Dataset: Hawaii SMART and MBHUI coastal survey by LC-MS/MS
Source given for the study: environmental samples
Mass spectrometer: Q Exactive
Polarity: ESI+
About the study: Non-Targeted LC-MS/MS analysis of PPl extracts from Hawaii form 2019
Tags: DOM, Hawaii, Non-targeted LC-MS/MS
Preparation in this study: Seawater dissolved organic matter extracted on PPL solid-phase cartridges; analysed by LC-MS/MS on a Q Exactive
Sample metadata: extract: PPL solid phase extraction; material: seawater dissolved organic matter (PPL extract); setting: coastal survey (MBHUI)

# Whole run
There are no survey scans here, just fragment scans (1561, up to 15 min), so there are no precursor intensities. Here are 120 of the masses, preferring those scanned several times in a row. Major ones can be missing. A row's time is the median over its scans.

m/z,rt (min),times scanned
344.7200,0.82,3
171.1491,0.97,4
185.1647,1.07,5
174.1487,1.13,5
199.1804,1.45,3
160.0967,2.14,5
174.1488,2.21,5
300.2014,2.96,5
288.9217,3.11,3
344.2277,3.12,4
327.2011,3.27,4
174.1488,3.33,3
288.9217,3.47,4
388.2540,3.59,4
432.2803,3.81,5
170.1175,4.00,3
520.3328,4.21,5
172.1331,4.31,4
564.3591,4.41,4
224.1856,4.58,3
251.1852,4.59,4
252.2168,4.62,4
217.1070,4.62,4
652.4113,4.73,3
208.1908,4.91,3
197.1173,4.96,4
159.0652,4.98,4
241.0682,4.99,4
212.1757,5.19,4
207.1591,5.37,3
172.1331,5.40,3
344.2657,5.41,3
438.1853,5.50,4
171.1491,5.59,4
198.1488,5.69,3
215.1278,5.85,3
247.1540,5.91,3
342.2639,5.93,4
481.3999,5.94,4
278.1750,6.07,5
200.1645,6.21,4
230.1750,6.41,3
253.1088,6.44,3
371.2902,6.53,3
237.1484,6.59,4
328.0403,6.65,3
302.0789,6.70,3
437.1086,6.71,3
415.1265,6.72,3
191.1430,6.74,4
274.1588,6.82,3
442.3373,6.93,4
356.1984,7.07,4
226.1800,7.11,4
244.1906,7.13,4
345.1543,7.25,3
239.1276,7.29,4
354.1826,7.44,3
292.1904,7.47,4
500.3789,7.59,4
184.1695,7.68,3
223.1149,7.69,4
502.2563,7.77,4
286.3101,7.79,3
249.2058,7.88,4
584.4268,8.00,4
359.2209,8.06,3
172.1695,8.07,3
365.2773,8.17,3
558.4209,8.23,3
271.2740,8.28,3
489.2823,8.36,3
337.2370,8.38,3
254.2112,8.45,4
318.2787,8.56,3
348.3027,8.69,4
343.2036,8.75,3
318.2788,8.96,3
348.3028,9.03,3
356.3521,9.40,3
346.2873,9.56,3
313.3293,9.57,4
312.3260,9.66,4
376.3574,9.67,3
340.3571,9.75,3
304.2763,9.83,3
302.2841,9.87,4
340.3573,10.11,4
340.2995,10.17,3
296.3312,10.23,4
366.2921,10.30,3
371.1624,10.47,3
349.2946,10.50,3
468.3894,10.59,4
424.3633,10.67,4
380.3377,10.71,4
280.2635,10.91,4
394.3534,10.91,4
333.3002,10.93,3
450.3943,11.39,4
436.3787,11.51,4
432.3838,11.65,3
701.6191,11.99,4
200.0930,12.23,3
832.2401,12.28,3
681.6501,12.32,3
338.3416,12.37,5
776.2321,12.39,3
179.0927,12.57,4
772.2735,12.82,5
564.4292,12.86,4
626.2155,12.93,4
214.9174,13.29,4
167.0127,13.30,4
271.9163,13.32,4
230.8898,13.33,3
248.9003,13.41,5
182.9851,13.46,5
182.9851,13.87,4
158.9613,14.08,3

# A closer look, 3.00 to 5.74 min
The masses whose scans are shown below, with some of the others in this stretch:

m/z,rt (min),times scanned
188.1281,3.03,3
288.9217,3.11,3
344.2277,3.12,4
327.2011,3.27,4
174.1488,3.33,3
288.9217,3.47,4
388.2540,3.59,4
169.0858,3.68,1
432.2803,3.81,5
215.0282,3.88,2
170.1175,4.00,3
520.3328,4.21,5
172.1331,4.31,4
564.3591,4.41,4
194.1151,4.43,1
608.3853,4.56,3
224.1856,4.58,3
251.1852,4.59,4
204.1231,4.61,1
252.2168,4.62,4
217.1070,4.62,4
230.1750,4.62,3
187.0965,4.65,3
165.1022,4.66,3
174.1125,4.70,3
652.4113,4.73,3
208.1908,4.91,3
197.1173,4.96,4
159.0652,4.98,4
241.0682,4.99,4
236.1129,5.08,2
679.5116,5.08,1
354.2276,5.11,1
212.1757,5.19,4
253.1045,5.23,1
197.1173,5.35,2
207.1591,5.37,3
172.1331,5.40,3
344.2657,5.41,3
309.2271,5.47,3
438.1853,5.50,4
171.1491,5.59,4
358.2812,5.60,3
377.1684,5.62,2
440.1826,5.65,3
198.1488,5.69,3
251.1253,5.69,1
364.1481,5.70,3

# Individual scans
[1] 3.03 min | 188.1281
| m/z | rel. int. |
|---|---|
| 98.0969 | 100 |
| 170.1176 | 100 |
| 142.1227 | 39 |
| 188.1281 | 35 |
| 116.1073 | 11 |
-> The ion is C9H18NO3+. Confidence 1.00.
Assigned peaks:
- 98.0969 C6H12N+ (loss of C3H6O3)
- 116.1073 C6H14NO+ (loss of C3H4O2)
- 142.1227 C8H16NO+ (loss of CH2O2)
- 170.1176 C9H16NO2+ (loss of H2O)
- 188.1281 C9H18NO3+ (precursor)

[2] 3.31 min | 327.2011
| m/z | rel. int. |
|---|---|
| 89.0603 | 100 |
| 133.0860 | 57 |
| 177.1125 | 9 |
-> The ion is C14H31O8+. Confidence 1.00. Likely class: Organooxygen compounds.
Assigned peaks:
- 89.0603 C4H9O2+
- 133.0860 C6H13O3+
- 177.1125 C8H17O4+

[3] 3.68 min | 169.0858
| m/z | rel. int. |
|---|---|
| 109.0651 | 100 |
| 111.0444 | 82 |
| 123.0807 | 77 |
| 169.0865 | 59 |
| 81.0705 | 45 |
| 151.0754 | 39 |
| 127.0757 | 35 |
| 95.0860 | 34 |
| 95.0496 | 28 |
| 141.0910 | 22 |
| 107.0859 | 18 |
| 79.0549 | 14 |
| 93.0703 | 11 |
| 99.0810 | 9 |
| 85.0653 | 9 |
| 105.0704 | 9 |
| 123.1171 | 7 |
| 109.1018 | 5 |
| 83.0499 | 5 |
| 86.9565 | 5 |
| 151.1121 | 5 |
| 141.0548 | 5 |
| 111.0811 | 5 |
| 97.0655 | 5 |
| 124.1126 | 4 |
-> The ion is C9H13O3+. Confidence 1.00.
Assigned peaks:
- 79.0549 C6H7+ (loss of C3H6O3)
- 81.0705 C6H9+ (loss of C3H4O3)
- 83.0499 C5H7O+ (loss of C4H6O2)
- 85.0653 C5H9O+ (loss of C4H4O2)
- 93.0703 C7H9+ (loss of C2H4O3)
- 95.0496 C6H7O+ (loss of C3H6O2)
- 95.0860 C7H11+ (loss of C2H2O3)
- 97.0655 C6H9O+ (loss of C3H4O2)
- 99.0810 C6H11O+ (loss of C3H2O2)
- 105.0704 C8H9+ (loss of CH2O2 + H2O)
- 107.0859 C8H11+ (loss of CH2O3)
- 109.0651 C7H9O+ (loss of C2H4O2)
- 111.0444 C6H7O2+ (loss of C3H6O)
- 111.0811 C7H11O+ (loss of C2H2O2)
- 123.0807 C8H11O+ (loss of CH2O2)
- 127.0757 C7H11O2+ (loss of C2H2O)
- 141.0548 C7H9O3+ (loss of C2H4)
- 141.0910 C8H13O2+ (loss of CO)
- 151.0754 C9H11O2+ (loss of H2O)
- 169.0865 C9H13O3+ (precursor)
Ranked candidates for C9H12O3 [M+H]+:
- 3-methyl-2-(3-oxobutyl)-2H-furan-5-one, CC(=O)CCC1OC(=O)C=C1C 0.18
- Epoxyoxophorone, CC1(C)CC(=O)C2OC2(C)C1=O 0.04
- 2-(3-oxobutyl)cyclopentane-1,3-dione, CC(=O)CCC1C(=O)CCC1=O 0.03
- CC(=O)CCC1=C(C)COC1=O (in silico) 0.03
- other 0.72

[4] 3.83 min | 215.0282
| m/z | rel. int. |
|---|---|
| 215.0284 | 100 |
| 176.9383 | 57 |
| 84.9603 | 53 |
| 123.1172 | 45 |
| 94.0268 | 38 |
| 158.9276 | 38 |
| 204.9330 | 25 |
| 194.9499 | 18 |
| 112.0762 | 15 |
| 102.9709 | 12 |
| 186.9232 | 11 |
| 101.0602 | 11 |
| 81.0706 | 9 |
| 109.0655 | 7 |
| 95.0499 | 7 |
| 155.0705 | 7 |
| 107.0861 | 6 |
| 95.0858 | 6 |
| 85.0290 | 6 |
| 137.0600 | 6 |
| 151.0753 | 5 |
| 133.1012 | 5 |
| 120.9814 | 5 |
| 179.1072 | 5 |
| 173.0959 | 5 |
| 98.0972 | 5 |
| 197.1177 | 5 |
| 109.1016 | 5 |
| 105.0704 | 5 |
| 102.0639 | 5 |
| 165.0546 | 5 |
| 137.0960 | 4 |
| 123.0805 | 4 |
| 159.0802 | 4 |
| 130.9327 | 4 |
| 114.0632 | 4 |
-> Not annotated.

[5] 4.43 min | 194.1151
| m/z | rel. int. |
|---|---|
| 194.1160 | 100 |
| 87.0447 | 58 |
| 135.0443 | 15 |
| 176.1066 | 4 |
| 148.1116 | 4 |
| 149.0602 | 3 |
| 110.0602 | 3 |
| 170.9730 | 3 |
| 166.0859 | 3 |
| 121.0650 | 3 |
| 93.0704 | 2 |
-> The ion is C9H17NNaO2+. Another ion of the same compound would help confirm this. Confidence 0.98.
Assigned peaks:
- 87.0447 C4H7O2+
- 93.0704 C7H9+
- 110.0602 C6H8NO+
- 121.0650 C8H9O+
- 194.1160 C9H17NNaO2+ (precursor)

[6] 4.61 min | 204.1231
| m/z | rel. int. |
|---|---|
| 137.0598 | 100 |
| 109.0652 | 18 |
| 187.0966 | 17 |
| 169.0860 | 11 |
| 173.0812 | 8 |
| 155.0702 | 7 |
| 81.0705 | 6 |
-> The ion is C9H18NO4+. Confidence 1.00.
Assigned peaks:
- 81.0705 C6H9+
- 109.0652 C7H9O+
- 137.0598 C8H9O2+
- 155.0702 C8H11O3+
- 169.0860 C9H13O3+ (loss of H2O + NH3)
- 173.0812 C8H13O4+ (loss of CH5N)
- 187.0966 C9H15O4+ (loss of NH3)

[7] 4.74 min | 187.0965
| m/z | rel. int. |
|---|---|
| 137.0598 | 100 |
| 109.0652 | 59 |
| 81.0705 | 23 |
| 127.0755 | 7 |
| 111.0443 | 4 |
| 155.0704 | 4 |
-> The ion is C9H15O4+. Confidence 1.00.
Assigned peaks:
- 81.0705 C6H9+
- 109.0652 C7H9O+ (loss of C2H6O3)
- 111.0443 C6H7O2+ (loss of C3H8O2)
- 127.0755 C7H11O2+ (loss of C2H4O2)
- 137.0598 C8H9O2+
- 155.0704 C8H11O3+ (loss of CH4O)

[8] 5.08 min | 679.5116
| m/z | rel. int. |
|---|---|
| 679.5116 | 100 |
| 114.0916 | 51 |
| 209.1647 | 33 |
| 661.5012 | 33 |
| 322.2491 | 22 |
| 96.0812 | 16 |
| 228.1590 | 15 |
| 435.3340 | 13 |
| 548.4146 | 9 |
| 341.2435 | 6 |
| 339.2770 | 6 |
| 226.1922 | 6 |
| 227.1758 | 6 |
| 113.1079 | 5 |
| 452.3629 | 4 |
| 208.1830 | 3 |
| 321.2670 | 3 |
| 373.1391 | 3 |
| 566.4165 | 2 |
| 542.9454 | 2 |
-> The ion is C36H67N6O6+. Confidence 0.90. Likely class: Lactams.
Assigned peaks:
- 96.0812 C6H10N+
- 113.1079 C6H13N2+
- 114.0916 C6H12NO+
- 209.1647 C12H21N2O+
- 226.1922 C12H24N3O+
- 227.1758 C12H23N2O2+
- 322.2491 C18H32N3O2+
- 339.2770 C18H35N4O2+
- 341.2435 C18H33N2O4+
- 435.3340 C24H43N4O3+
- 661.5012 C36H65N6O5+ (loss of H2O)
- 679.5116 C36H67N6O6+ (precursor)

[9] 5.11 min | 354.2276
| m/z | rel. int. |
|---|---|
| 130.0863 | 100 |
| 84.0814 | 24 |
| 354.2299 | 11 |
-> Tentative composition C19H32NO5+. Confidence 0.81.
Assigned peaks:
- 84.0814 C5H10N+
- 130.0863 C6H12NO2+
- 354.2299 C19H32NO5+ (precursor)
Ranked candidates for C19H31NO5 [M+H]+:
- CCC1(OC(=O)C2CCN(C(=O)OC3(C)CCCC3)CC2)CCCO1 0.20
- CC=CCCCCC(C)C(C)(O)C(=O)C(=O)N1CCCCC1C(=O)O 0.05
- CCC1(OC(=O)C2CCCCN2C(=O)OC2CCCCC2)CCCO1 0.05
- other 0.70

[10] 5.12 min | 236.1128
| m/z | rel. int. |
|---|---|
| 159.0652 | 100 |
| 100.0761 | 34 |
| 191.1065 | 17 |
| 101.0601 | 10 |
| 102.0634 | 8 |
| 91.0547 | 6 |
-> The ion is C9H18NO6+. Confidence 1.00.
Assigned peaks:
- 91.0547 C7H7+
- 101.0601 C5H9O2+
- 159.0652 C7H11O4+ (loss of C2H7NO2)

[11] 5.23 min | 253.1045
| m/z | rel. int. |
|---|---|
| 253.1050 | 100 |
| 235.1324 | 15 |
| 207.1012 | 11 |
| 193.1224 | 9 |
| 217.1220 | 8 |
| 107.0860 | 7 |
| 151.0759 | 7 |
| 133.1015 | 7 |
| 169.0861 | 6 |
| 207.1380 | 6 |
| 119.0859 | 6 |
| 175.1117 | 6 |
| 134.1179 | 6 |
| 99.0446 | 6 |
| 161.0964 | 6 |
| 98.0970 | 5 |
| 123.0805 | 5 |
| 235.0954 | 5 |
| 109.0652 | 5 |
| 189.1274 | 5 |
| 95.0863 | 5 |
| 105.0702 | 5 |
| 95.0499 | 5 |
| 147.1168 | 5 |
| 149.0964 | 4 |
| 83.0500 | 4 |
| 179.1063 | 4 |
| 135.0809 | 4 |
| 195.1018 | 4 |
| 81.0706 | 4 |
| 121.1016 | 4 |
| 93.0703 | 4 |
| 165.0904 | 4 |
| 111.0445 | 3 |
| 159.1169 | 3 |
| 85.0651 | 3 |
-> Likely formula C11H18O5 ([M+Na]+, ion C11H18NaO5+). A better scan would help confirm this. Confidence 0.71.
Assigned peaks:
- 81.0706 C6H9+
- 83.0500 C5H7O+
- 85.0651 C5H9O+
- 93.0703 C7H9+
- 95.0499 C6H7O+
- 95.0863 C7H11+
- 99.0446 C5H7O2+
- 105.0702 C8H9+
- 107.0860 C8H11+
- 109.0652 C7H9O+
- 111.0445 C6H7O2+
- 119.0859 C9H11+
- 121.1016 C9H13+
- 123.0805 C8H11O+
- 133.1015 C10H13+
- 135.0809 C9H11O+
- 149.0964 C10H13O+
- 151.0759 C9H11O2+
- 161.0964 C11H13O+
- 169.0861 C9H13O3+ (loss of C2H5NaO2)
- 179.1063 C11H15O2+
- 195.1018 C11H15O3+
- 235.0954 C11H16NaO4+ (loss of H2O)
- 253.1050 C11H18NaO5+ (precursor)

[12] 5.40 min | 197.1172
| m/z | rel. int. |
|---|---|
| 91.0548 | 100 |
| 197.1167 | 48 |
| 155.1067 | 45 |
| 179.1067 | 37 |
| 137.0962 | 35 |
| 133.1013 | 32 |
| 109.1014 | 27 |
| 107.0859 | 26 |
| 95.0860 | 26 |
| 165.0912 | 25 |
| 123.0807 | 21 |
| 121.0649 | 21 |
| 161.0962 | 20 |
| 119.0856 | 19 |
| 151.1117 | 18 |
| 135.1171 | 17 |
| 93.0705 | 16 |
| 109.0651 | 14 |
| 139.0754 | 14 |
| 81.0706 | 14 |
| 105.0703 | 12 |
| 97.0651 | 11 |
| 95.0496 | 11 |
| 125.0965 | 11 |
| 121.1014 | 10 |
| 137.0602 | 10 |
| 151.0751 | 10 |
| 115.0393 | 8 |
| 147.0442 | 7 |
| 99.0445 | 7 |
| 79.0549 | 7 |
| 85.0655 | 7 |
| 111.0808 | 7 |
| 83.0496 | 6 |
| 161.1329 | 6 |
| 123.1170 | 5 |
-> Likely formula C11H16O3 ([M+H]+, ion C11H17O3+). Confidence 0.75.
Assigned peaks:
- 79.0549 C6H7+
- 81.0706 C6H9+
- 83.0496 C5H7O+
- 85.0655 C5H9O+
- 91.0548 C7H7+
- 93.0705 C7H9+
- 95.0496 C6H7O+
- 95.0860 C7H11+
- 97.0651 C6H9O+
- 99.0445 C5H7O2+ (loss of C6H10O)
- 105.0703 C8H9+ (loss of C3H8O3)
- 107.0859 C8H11+ (loss of C3H6O3)
- 109.0651 C7H9O+ (loss of C4H8O2)
- 109.1014 C8H13+ (loss of C3H4O3)
- 111.0808 C7H11O+ (loss of C4H6O2)
- 115.0393 C5H7O3+ (loss of C6H10)
- 119.0856 C9H11+ (loss of C2H6O3)
- 121.0649 C8H9O+ (loss of C3H8O2)
- 121.1014 C9H13+ (loss of C2H4O3)
- 123.0807 C8H11O+ (loss of C3H6O2)
- 123.1170 C9H15+ (loss of C2H2O3)
- 125.0965 C8H13O+ (loss of C3H4O2)
- 133.1013 C10H13+ (loss of CH2O2 + H2O)
- 135.1171 C10H15+ (loss of CH2O3)
- 137.0602 C8H9O2+ (loss of C3H8O)
- 137.0962 C9H13O+ (loss of C2H4O2)
- 139.0754 C8H11O2+ (loss of C3H6O)
- 151.0751 C9H11O2+ (loss of C2H6O)
- 151.1117 C10H15O+ (loss of CH2O2)
- 155.1067 C9H15O2+ (loss of C2H2O)
- 161.0962 C11H13O+ (loss of 2 H2O)
- 165.0912 C10H13O2+ (loss of CH4O)
- 179.1067 C11H15O2+ (loss of H2O)
- 197.1167 C11H17O3+ (precursor)
Ranked candidates for C11H16O3 [M+H]+:
- Loliolide, CC1(C)CC(O)CC2(C)OC(=O)C=C12 0.14
- other 0.86

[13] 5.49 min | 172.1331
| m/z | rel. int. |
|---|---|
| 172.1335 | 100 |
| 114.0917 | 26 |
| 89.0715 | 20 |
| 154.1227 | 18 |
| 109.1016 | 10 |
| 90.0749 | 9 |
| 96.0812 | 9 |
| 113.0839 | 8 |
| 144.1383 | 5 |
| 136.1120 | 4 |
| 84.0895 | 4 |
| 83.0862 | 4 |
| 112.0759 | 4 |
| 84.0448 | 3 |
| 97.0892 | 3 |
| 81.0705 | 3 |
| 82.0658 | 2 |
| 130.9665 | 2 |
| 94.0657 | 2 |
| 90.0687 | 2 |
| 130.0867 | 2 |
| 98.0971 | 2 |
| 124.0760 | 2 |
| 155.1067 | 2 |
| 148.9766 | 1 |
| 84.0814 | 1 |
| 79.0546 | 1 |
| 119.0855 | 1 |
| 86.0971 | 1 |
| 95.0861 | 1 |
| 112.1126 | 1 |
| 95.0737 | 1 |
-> Likely formula C9H17NO2 ([M+H]+, ion C9H18NO2+). Confidence 0.84.
Assigned peaks:
- 79.0546 C6H7+
- 81.0705 C6H9+ (loss of C3H9NO2)
- 82.0658 C5H8N+ (loss of C4H10O2)
- 83.0862 C6H11+ (loss of C3H7NO2)
- 84.0448 C4H6NO+ (loss of C5H12O)
- 84.0814 C5H10N+ (loss of C4H8O2)
- 86.0971 C5H12N+ (loss of C4H6O2)
- 94.0657 C6H8N+
- 95.0861 C7H11+ (loss of C2H7NO2)
- 96.0812 C6H10N+ (loss of C3H8O2)
- 98.0971 C6H12N+ (loss of C3H6O2)
- 109.1016 C8H13+ (loss of CH5NO2)
- 112.0759 C6H10NO+ (loss of C3H8O)
- 112.1126 C7H14N+ (loss of C2H4O2)
- 114.0917 C6H12NO+ (loss of C3H6O)
- 119.0855 C9H11+ (loss of 2 H2O + NH3)
- 124.0760 C7H10NO+
- 130.0867 C6H12NO2+ (loss of C3H6)
- 136.1120 C9H14N+ (loss of 2 H2O)
- 144.1383 C8H18NO+ (loss of CO)
- 154.1227 C9H16NO+ (loss of H2O)
- 155.1067 C9H15O2+ (loss of NH3)
- 172.1335 C9H18NO2+ (precursor)

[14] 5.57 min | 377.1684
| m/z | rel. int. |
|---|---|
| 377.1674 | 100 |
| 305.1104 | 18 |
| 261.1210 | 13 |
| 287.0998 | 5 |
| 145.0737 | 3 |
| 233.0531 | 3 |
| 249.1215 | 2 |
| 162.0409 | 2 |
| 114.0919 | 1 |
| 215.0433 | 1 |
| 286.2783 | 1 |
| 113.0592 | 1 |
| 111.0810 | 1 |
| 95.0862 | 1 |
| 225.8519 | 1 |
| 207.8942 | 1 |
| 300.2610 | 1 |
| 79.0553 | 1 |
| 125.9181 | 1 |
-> Likely formula C17H26N2O6 ([M+Na]+, ion C17H26N2NaO6+).

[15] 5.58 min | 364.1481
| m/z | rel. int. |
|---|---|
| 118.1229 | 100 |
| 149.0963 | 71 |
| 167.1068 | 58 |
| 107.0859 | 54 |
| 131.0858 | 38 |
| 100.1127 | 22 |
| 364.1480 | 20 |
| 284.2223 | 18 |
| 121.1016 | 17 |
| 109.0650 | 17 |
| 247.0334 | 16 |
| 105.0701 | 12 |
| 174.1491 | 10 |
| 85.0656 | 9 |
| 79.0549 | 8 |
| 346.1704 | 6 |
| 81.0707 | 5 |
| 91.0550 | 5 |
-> Low-mass fragments fit 174.1491 C9H20NO2+, 149.0963 C10H13O+, 131.0858 C10H11+, 121.1016 C9H13+, 118.1229 C6H16NO+, 109.0650 C7H9O+, 107.0859 C8H11+, 105.0701 C8H9+, 100.1127 C6H14N+, 85.0656 C5H9O+, 79.0549 C6H7+.

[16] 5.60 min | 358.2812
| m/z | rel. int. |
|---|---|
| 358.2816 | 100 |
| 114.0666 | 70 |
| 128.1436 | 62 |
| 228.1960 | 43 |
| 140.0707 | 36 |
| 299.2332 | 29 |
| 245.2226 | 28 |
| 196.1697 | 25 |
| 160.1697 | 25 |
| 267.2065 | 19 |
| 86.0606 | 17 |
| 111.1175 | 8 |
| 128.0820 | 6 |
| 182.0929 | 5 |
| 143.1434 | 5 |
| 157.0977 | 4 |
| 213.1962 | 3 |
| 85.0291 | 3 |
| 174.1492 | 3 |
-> C17H36N5O3+ fits the precursor's mass; [M+H]+ of C17H35N5O3. Structure not assigned.
Assigned peaks:
- 85.0291 C4H5O2+
- 86.0606 C4H8NO+
- 111.1175 C8H15+
- 114.0666 C4H8N3O+
- 128.0820 C5H10N3O+
- 128.1436 C8H18N+
- 140.0707 C7H10NO2+
- 143.1434 C9H19O+
- 157.0977 C7H13N2O2+
- 160.1697 C9H22NO+
- 174.1492 C9H20NO2+
- 182.0929 C8H12N3O2+
- 196.1697 C12H22NO+
- 213.1962 C12H25N2O+
- 228.1960 C13H26NO2+
- 245.2226 C13H29N2O2+
- 267.2065 C13H25N5O+•
- 299.2332 C16H31N2O3+ (loss of CH5N3)
- 358.2816 C17H36N5O3+ (precursor)

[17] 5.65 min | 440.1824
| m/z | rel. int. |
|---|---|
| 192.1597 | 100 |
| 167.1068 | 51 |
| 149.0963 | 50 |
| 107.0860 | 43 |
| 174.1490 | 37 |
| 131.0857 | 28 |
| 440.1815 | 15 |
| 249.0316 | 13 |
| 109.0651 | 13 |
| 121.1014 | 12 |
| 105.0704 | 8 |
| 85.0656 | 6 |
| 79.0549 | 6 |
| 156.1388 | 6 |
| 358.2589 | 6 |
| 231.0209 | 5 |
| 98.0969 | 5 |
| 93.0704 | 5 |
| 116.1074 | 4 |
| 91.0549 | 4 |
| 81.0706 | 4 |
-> Low-mass fragments fit 174.1490 C9H20NO2+, 156.1388 C9H18NO+, 149.0963 C10H13O+, 131.0857 C10H11+, 121.1014 C9H13+, 109.0651 C7H9O+, 107.0860 C8H11+, 105.0704 C8H9+, 85.0656 C5H9O+, 79.0549 C6H7+. Formula candidates: C21H31NO7P+, score 0.13.

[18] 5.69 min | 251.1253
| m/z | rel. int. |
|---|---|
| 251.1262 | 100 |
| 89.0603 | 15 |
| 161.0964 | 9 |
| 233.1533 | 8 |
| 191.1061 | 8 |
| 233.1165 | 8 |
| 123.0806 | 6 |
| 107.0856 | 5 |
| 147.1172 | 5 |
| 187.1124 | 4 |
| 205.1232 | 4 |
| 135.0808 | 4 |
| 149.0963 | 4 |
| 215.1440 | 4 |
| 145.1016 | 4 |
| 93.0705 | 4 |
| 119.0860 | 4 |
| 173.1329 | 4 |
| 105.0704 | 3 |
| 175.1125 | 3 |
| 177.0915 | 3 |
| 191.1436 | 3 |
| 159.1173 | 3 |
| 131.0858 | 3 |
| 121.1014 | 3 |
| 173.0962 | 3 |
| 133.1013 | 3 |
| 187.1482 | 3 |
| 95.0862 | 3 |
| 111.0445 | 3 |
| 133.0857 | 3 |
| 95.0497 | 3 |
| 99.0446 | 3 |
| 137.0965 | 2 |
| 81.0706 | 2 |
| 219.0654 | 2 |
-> Likely formula C12H20O4 ([M+Na]+, ion C12H20NaO4+). Confidence 0.91.
Assigned peaks:
- 81.0706 C6H9+
- 89.0603 C4H9O2+
- 93.0705 C7H9+
- 95.0497 C6H7O+
- 95.0862 C7H11+
- 99.0446 C5H7O2+
- 105.0704 C8H9+
- 107.0856 C8H11+
- 111.0445 C6H7O2+
- 119.0860 C9H11+
- 121.1014 C9H13+
- 123.0806 C8H11O+
- 131.0858 C10H11+
- 133.0857 C6H13O3+
- 133.1013 C10H13+
- 135.0808 C9H11O+
- 137.0965 C9H13O+
- 145.1016 C11H13+
- 147.1172 C11H15+
- 149.0963 C10H13O+
- 159.1173 C12H15+
- 161.0964 C11H13O+
- 173.0962 C12H13O+
- 175.1125 C12H15O+
- 177.0915 C11H13O2+
- 251.1262 C12H20NaO4+ (precursor)

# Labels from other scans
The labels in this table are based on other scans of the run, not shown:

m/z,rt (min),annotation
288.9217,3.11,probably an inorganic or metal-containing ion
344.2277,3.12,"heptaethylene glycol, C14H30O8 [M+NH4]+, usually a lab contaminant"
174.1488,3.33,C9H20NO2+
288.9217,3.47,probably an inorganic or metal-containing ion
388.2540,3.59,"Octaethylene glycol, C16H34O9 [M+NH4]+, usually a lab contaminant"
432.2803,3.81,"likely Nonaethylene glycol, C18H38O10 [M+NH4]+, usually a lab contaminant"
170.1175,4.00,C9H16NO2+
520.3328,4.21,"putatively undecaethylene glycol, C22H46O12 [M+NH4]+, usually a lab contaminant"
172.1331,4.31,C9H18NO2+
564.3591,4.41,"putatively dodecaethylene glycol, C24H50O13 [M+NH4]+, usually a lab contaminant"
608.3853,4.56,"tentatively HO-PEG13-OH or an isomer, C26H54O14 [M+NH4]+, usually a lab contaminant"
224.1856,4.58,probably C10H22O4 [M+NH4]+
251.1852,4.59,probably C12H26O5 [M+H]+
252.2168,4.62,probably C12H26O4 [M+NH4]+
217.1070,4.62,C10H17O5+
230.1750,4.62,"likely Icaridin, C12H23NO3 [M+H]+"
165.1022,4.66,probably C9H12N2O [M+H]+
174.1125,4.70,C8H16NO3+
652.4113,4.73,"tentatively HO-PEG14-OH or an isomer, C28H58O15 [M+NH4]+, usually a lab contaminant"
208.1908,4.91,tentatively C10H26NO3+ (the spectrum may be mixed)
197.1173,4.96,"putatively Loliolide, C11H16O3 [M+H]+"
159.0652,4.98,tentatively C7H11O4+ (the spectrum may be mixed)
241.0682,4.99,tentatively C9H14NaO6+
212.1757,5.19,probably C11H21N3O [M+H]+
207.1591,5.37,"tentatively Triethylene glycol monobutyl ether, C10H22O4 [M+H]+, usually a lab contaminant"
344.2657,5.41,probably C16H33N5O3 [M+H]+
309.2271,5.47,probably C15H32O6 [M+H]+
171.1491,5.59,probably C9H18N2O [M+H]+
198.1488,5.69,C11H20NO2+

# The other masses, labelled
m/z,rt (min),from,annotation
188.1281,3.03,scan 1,C9H18NO3+
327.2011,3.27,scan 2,C14H31O8+
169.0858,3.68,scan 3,C9H13O3+
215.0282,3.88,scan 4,no label
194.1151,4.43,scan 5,probably C9H17NNaO2+
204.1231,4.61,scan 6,C9H18NO4+
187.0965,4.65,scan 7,C9H15O4+
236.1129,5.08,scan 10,C9H18NO6+
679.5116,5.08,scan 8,C36H67N6O6+
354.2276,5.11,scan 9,tentatively C19H32NO5+
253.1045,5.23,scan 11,probably C11H18O5 [M+Na]+
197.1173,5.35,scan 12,probably C11H16O3 [M+H]+
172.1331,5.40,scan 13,probably C9H17NO2 [M+H]+
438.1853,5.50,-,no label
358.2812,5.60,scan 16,probably C17H35N5O3 [M+H]+
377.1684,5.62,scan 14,probably C17H26N2O6 [M+Na]+
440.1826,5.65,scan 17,no label
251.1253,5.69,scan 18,probably C12H20O4 [M+Na]+
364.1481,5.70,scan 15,no label